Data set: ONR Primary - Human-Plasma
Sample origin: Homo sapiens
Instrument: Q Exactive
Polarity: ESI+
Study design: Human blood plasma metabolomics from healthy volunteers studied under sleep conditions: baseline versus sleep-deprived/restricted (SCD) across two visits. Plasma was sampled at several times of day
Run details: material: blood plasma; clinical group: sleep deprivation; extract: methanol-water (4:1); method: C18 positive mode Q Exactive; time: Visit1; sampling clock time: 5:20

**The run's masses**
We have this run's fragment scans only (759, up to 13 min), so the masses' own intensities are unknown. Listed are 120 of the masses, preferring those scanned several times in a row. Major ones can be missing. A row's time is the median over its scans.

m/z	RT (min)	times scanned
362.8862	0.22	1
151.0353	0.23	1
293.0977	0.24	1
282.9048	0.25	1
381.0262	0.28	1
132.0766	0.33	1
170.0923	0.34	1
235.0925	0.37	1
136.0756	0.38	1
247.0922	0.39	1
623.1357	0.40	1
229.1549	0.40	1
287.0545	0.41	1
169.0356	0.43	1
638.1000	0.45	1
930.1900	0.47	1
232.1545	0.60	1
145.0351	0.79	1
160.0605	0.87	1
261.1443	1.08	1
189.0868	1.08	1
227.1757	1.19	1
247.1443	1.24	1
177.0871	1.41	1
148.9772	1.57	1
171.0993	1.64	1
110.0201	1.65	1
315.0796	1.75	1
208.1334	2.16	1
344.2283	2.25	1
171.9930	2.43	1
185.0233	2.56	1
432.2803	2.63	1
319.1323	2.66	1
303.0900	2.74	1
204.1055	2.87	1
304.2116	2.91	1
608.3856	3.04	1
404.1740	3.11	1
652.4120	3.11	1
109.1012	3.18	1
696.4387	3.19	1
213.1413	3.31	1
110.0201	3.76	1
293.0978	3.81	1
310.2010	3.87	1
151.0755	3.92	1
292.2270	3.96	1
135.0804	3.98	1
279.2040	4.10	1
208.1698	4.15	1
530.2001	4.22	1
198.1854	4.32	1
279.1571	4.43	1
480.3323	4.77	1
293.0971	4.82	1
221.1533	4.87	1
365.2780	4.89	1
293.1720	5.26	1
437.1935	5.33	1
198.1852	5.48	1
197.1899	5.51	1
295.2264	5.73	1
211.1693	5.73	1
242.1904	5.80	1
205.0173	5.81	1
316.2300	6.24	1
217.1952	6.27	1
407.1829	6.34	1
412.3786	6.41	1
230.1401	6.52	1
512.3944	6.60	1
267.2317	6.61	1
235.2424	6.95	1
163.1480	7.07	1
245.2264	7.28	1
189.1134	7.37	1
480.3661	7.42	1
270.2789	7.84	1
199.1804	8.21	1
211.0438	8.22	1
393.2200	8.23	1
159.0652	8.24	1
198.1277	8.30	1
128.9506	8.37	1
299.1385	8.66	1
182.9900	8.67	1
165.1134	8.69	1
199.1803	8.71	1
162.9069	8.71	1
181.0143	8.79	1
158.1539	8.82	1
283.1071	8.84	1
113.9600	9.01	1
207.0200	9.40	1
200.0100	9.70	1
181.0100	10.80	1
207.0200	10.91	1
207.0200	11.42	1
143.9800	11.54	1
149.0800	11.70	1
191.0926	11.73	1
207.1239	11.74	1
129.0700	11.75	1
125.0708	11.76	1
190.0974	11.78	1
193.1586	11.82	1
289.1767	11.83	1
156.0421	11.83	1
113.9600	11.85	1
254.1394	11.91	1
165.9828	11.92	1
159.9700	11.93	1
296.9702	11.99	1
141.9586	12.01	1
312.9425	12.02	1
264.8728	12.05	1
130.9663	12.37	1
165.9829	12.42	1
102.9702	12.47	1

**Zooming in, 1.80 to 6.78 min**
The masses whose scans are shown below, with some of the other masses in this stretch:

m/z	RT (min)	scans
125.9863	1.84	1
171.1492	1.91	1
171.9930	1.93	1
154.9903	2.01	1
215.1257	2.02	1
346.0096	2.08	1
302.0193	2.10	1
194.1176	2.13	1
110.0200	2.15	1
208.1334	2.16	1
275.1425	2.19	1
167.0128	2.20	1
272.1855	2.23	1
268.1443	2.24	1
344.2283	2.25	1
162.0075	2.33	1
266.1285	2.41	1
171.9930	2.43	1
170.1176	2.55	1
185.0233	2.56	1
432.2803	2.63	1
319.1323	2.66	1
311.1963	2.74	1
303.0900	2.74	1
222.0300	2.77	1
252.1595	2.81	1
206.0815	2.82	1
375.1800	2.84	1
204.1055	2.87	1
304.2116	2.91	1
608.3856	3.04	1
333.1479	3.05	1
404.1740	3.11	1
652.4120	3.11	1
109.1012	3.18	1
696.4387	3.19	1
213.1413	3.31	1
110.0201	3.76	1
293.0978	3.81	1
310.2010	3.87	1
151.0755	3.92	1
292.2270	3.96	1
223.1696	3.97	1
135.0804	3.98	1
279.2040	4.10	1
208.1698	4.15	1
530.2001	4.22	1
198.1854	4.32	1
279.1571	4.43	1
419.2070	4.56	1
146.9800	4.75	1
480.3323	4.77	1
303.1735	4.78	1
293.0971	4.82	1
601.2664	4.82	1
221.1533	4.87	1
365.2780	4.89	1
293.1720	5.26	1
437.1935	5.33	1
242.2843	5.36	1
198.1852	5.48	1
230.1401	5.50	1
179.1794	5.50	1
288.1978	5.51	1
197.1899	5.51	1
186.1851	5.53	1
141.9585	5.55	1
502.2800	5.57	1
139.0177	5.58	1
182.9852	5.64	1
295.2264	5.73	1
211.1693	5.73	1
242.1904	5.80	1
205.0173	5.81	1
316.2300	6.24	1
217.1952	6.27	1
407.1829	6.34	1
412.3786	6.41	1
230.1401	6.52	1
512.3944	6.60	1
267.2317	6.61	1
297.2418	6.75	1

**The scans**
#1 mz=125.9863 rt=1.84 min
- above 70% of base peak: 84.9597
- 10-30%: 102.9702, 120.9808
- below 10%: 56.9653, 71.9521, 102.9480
Probably not a sample metabolite as such: calcium adduct ion, CaC3H4NO2+. Estimated probability 0.65.

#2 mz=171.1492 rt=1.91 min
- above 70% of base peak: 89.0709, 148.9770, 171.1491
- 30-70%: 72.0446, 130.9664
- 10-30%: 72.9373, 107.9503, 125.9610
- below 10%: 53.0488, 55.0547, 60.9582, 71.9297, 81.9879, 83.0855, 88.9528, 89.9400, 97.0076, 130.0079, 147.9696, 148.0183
Best ion formula, uncertain: C9H19N2O+.

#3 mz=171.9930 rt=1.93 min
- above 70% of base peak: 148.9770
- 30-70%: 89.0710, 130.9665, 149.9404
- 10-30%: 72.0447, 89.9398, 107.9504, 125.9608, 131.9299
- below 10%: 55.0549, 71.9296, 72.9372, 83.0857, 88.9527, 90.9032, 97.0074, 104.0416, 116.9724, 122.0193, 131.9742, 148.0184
Likely inorganic or metal-containing ion. Estimated probability 0.80.

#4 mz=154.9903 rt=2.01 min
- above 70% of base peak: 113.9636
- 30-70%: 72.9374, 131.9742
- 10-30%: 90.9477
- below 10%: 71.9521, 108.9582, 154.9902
Likely inorganic or metal-containing ion. Estimated probability 0.80.

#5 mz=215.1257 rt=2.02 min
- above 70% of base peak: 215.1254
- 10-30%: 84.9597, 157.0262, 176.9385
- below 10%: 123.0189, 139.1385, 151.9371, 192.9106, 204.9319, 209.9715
Likely inorganic or metal-containing ion. This scan alone may not settle the call. Estimated probability 0.78.

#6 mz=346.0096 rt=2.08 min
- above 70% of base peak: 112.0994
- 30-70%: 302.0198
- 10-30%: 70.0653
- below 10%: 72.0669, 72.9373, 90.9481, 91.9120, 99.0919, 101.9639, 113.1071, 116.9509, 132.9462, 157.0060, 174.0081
Neutral losses: CO2 to 302.0198. By mass alone: 113.1071 C6H13N2+, 99.0919 C5H11N2+, 70.0653 C4H8N+.

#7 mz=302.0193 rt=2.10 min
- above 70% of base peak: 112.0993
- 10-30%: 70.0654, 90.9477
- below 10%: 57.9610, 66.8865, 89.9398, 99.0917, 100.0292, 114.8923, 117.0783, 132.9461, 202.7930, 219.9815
By mass alone: 99.0917 C5H11N2+, 70.0654 C4H8N+.

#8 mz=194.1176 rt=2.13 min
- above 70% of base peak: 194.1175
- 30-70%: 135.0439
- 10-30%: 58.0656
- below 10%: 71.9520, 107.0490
Tentatively (4-carboxyphenyl)methyl-trimethylazanium, C[N+](C)(C)Cc1ccc(C(=O)O)cc1 or a related isomer (C11H16NO2, [M]+). Estimated probability 0.52.
Possible structures for C11H16NO2 [M]+ (probability):
40% (4-carboxyphenyl)methyl-trimethylazanium, C[N+](C)(C)Cc1ccc(C(=O)O)cc1
6% (3-carboxyphenyl)methyl-trimethylazanium, C[N+](C)(C)Cc1cccc(C(=O)O)c1
54% not listed
Peak assignments:
58.0656 C3H8N+
107.0490 C7H7O+
135.0439 C8H7O2+
194.1175 C11H16NO2+ (precursor)

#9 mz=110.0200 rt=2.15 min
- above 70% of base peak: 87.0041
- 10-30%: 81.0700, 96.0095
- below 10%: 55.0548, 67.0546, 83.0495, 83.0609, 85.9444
Likely inorganic or metal-containing ion. This scan alone may not settle the call. Estimated probability 0.90.

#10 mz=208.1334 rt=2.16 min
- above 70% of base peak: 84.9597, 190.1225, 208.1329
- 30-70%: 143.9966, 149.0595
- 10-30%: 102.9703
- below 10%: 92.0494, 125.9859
The ion is C12H18NO2+. This scan alone may not settle the call.

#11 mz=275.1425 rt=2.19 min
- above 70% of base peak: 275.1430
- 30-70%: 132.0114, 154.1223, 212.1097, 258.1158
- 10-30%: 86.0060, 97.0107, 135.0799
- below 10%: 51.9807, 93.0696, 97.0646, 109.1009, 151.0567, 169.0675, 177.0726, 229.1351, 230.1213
Ion C12H23N2O3S+, likely [M+H]+ of C12H22N2O3S; structure open. Estimated probability 0.81. Class: Carboxylic acids and derivatives.
Possible structures for C12H22N2O3S [M+H]+ (probability):
13% NC(=O)CCCCCCCC1NC(C(=O)O)CS1 (in silico)
87% not listed
Peak assignments:
86.0060 C3H4NS+
93.0696 C7H9+
97.0107 C5H5S+
97.0646 C6H9O+
109.1009 C8H13+
132.0114 C4H6NO2S+
135.0799 C9H11O+
151.0567 C9H11S+
154.1223 C9H16NO+
169.0675 C9H13OS+
177.0726 C11H13S+
212.1097 C11H18NOS+
230.1213 C11H20NO2S+
258.1158 C12H20NO3S+
275.1430 C12H23N2O3S+ (precursor)

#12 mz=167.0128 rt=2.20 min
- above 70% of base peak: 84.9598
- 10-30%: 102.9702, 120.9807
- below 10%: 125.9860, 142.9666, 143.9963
Likely inorganic or metal-containing ion. Estimated probability 0.80.

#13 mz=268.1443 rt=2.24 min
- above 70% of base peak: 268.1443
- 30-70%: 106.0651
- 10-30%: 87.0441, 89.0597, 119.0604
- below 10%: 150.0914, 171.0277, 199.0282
Ion C16H18N3O+, likely [M+H]+ of C16H17N3O; structure open. Estimated probability 0.76.
Peak assignments:
106.0651 C7H8N+
119.0604 C7H7N2+
150.0914 C9H12NO+
268.1443 C16H18N3O+ (precursor)

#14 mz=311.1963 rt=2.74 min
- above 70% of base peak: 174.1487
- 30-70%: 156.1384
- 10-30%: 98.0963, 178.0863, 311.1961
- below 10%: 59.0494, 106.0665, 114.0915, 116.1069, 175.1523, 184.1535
Best ion formula, uncertain: C16H27N2O4+. Estimated probability 0.75.
Possible structures for C16H26N2O4 [M+H]+ (probability):
15% CC(O)CN(CC(C)O)CC(C)OC(=O)Nc1ccccc1 (in silico)
85% not listed
Peak assignments:
98.0963 C6H12N+
116.1069 C6H14NO+
156.1384 C9H18NO+
174.1487 C9H20NO2+
178.0863 C10H12NO2+
311.1961 C16H27N2O4+ (precursor)

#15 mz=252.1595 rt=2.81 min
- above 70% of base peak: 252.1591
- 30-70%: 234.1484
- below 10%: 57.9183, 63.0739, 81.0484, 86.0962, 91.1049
The ion is C14H22NO3+. Estimated probability 0.95.
Possible structures for C14H21NO3 [M+H]+ (probability):
16% (2,3-dimethoxyphenyl)-piperidin-4-ylmethanol, COc1cccc(C(O)C2CCNCC2)c1OC
84% not listed
Peak assignments:
86.0962 C5H12N+
234.1484 C14H20NO2+
252.1591 C14H22NO3+ (precursor)

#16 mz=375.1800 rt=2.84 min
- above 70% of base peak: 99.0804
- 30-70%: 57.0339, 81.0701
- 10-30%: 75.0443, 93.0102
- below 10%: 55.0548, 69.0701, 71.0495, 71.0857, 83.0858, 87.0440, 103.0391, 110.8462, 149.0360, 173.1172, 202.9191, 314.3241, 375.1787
Best formula C21H26O6 as [M+H]+; not identified further.
Peak assignments:
57.0339 C3H5O+
69.0701 C5H9+
71.0495 C4H7O+
71.0857 C5H11+
75.0443 C3H7O2+
81.0701 C6H9+
83.0858 C6H11+
87.0440 C4H7O2+
99.0804 C6H11O+
103.0391 C4H7O3+
173.1172 C9H17O3+
375.1787 C21H27O6+ (precursor)

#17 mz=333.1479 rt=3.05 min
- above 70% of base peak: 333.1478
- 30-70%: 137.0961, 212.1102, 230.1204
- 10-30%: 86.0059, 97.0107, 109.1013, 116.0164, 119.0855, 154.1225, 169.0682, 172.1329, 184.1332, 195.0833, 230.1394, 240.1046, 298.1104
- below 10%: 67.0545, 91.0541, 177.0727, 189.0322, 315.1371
Ion C14H25N2O5S+, likely [M+H]+ of C14H24N2O5S; structure open. Estimated probability 0.91. Class: Carboxylic acids and derivatives.
Possible structures for C14H24N2O5S [M+H]+ (probability):
17% O=C(O)CCCCCCCC1NC(C(=O)NCC(=O)O)CS1 (in silico)
83% not listed
Peak assignments:
67.0545 C5H7+
86.0059 C3H4NS+
91.0541 C7H7+
97.0107 C5H5S+
109.1013 C8H13+
116.0164 C4H6NOS+
119.0855 C9H11+
137.0961 C9H13O+
154.1225 C9H16NO+
169.0682 C9H13OS+
172.1329 C9H18NO2+
177.0727 C11H13S+
184.1332 C10H18NO2+
189.0322 C6H9N2O3S+
195.0833 C11H15OS+
212.1102 C11H18NOS+
230.1204 C11H20NO2S+
230.1394 C11H20NO4+
240.1046 C12H18NO2S+
298.1104 C14H20NO4S+
315.1371 C14H23N2O4S+
333.1478 C14H25N2O5S+ (precursor)

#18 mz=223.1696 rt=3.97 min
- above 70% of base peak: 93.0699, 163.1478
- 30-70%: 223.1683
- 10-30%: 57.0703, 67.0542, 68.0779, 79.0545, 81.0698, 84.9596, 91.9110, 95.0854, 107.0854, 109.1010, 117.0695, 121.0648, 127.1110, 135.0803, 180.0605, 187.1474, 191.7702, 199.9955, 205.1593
The ion is C14H23O2+. Estimated probability 0.99.
Peak assignments:
57.0703 C4H9+
67.0542 C5H7+
79.0545 C6H7+
81.0698 C6H9+
93.0699 C7H9+
95.0854 C7H11+
107.0854 C8H11+
109.1010 C8H13+
117.0695 C9H9+
121.0648 C8H9O+
127.1110 C8H15O+
135.0803 C9H11O+
163.1478 C12H19+
187.1474 C14H19+
205.1593 C14H21O+
223.1683 C14H23O2+ (precursor)

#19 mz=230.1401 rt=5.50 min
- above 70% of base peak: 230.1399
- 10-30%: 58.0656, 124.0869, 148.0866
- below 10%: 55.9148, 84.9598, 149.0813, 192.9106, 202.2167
The ion is C12H16N5+. This scan alone may not settle the call. Estimated probability 0.93.
Peak assignments:
58.0656 C3H8N+
124.0869 C6H10N3+
148.0866 C8H10N3+
149.0813 C7H9N4+
230.1399 C12H16N5+ (precursor)

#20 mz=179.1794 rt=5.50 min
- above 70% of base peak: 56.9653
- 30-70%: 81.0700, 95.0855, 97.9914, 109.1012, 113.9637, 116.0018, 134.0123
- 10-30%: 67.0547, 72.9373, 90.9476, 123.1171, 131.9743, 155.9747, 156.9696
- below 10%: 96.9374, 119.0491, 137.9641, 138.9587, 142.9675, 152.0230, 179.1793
The ion is C13H23+. This scan alone may not settle the call. Some main peaks are unassigned, so the spectrum may be mixed.

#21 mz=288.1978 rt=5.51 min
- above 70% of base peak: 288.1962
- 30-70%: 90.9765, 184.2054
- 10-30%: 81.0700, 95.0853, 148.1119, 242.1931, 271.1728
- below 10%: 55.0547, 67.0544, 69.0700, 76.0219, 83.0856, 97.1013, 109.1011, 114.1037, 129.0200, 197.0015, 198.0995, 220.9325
Neutral losses: CH2O2 to 242.1931. By mass alone: 109.1011 C8H13+, 97.1013 C7H13+, 95.0853 C7H11+, 83.0856 C6H11+, 81.0700 C6H9+, 69.0700 C5H9+, 67.0544 C5H7+, 55.0547 C4H7+.

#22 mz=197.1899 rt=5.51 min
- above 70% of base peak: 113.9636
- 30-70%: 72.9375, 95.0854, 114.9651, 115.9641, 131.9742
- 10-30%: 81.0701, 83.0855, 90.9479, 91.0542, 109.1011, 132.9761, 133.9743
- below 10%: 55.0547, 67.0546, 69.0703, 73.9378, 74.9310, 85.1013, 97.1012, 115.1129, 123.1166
The ion is C13H25O+. This ion alone may not settle the call. Some main peaks are unassigned, so the spectrum may be mixed.

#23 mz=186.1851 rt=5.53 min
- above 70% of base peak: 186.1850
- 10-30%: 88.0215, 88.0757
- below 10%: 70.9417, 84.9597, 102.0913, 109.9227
Ion C11H24NO+, likely [M+H]+ of C11H23NO; structure open.

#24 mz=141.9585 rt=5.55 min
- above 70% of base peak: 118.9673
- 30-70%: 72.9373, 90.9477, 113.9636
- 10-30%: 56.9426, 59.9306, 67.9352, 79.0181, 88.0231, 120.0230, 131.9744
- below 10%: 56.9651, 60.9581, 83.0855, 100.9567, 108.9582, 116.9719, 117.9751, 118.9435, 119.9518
Likely inorganic or metal-containing ion. Estimated probability 0.80.

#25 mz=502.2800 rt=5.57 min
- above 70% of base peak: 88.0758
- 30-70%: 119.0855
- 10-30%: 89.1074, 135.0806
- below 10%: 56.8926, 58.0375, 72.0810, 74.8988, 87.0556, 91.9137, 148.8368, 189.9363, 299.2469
Ion C27H35F3N5O+; neutral C27H34F3N5O, RDBE 12; structure open.
Peak assignments:
72.0810 C4H10N+
87.0556 C3H7N2O+
88.0758 C4H10NO+
89.1074 C4H13N2+
119.0855 C9H11+
135.0806 C9H11O+

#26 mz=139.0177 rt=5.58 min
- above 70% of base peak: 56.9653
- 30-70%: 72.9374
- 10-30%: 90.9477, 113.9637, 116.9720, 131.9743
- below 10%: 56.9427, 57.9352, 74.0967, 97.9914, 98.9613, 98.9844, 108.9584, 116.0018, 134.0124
Likely inorganic or metal-containing ion. Estimated probability 0.80.

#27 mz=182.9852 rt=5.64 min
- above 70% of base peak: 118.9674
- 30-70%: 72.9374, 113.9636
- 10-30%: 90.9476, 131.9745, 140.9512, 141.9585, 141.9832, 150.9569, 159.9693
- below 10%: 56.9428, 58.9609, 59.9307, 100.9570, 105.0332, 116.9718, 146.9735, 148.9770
Likely inorganic or metal-containing ion. Estimated probability 0.80.

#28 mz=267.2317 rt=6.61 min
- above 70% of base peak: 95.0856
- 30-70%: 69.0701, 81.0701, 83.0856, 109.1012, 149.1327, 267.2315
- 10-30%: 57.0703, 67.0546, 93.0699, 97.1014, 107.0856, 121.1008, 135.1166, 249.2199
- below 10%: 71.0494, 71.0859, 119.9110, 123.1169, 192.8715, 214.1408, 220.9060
The ion is C17H31O2+. Estimated probability 0.99.
Peak assignments:
57.0703 C4H9+
67.0546 C5H7+
69.0701 C5H9+
71.0494 C4H7O+
71.0859 C5H11+
81.0701 C6H9+
83.0856 C6H11+
93.0699 C7H9+
95.0856 C7H11+
97.1014 C7H13+
107.0856 C8H11+
109.1012 C8H13+
121.1008 C9H13+
123.1169 C9H15+
135.1166 C10H15+
149.1327 C11H17+
267.2315 C17H31O2+ (precursor)

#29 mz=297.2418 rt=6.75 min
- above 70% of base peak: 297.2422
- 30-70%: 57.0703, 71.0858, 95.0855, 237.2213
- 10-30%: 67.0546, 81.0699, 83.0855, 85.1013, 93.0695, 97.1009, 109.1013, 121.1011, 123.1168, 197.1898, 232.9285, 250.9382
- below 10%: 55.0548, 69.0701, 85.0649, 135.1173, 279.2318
The ion is C18H33O3+. Estimated probability 1.00.
Peak assignments:
55.0548 C4H7+
57.0703 C4H9+
67.0546 C5H7+
69.0701 C5H9+
71.0858 C5H11+
81.0699 C6H9+
83.0855 C6H11+
85.0649 C5H9O+
85.1013 C6H13+
93.0695 C7H9+
95.0855 C7H11+
97.1009 C7H13+
109.1013 C8H13+
121.1011 C9H13+
123.1168 C9H15+
135.1173 C10H15+
197.1898 C13H25O+
237.2213 C16H29O+
279.2318 C18H31O2+
297.2422 C18H33O3+ (precursor)

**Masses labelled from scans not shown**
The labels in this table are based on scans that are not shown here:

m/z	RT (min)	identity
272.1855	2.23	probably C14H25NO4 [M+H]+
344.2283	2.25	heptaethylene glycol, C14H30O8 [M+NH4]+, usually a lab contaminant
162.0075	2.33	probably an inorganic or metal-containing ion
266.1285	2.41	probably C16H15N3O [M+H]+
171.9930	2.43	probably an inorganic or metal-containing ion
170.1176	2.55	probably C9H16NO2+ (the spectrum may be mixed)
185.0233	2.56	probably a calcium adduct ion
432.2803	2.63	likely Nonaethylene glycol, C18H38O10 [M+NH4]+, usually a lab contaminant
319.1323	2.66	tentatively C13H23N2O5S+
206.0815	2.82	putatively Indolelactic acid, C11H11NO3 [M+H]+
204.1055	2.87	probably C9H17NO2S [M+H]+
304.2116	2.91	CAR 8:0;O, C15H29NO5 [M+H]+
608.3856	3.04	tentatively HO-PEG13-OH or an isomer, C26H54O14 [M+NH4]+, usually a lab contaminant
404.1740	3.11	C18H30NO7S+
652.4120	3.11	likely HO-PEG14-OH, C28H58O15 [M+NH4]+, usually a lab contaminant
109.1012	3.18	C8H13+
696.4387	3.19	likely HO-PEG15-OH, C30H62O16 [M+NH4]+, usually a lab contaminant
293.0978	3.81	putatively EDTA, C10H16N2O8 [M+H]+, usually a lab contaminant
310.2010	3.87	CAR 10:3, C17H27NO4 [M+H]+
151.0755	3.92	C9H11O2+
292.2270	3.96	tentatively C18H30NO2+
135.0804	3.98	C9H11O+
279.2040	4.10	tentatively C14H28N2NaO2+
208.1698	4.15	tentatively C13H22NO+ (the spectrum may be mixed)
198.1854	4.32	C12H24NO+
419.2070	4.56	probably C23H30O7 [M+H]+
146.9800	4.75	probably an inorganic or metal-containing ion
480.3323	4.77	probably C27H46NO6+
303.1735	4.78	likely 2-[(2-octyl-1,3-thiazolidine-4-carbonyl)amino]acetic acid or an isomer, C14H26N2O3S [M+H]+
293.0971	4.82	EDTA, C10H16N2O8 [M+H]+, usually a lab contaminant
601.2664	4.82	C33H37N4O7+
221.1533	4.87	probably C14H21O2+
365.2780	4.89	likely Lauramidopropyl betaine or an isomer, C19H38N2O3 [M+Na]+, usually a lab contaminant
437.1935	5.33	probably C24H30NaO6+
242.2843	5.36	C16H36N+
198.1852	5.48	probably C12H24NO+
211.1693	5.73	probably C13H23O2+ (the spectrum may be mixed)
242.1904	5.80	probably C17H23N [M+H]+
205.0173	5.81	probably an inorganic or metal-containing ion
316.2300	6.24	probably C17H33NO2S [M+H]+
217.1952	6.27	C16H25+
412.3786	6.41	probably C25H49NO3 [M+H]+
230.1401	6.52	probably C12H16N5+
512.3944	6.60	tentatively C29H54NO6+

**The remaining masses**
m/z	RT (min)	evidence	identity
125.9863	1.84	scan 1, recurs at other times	probably a calcium adduct ion (perhaps background, or a peak's tail)
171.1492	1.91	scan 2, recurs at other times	tentatively C9H19N2O+ (perhaps background, or a peak's tail)
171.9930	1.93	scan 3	probably an inorganic or metal-containing ion
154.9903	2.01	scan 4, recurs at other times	probably an inorganic or metal-containing ion (perhaps background, or a peak's tail)
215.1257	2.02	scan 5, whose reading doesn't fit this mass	no label
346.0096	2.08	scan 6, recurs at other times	no label (perhaps background, or a peak's tail)
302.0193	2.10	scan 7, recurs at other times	no label (perhaps background, or a peak's tail)
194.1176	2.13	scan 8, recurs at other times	tentatively (4-carboxyphenyl)methyl-trimethylazanium or an isomer, C11H16NO2 [M]+, usually a lab contaminant (perhaps background, or a peak's tail)
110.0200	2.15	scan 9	probably an inorganic or metal-containing ion
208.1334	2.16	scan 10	probably C12H18NO2+
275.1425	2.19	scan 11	probably C12H22N2O3S [M+H]+
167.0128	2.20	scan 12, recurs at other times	probably an inorganic or metal-containing ion (perhaps background, or a peak's tail)
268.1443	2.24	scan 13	probably C16H17N3O [M+H]+
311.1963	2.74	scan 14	tentatively C16H27N2O4+
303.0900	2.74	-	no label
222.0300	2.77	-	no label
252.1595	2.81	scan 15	C14H22NO3+
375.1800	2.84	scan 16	probably C21H26O6 [M+H]+
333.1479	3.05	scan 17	probably C14H24N2O5S [M+H]+
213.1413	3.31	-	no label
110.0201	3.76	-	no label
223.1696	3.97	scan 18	C14H23O2+
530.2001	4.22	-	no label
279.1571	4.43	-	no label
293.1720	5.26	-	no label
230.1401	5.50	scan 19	probably C12H16N5+
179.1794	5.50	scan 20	probably C13H23+ (the spectrum may be mixed)
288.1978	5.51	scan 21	no label
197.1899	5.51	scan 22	probably C13H25O+ (the spectrum may be mixed)
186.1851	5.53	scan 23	probably C11H23NO [M+H]+
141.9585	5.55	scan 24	probably an inorganic or metal-containing ion
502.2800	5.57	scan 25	C27H35F3N5O+
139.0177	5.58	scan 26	probably an inorganic or metal-containing ion
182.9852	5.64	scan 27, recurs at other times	probably an inorganic or metal-containing ion (perhaps background, or a peak's tail)
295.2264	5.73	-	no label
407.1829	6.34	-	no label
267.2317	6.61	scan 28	C17H31O2+
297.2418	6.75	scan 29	C18H33O3+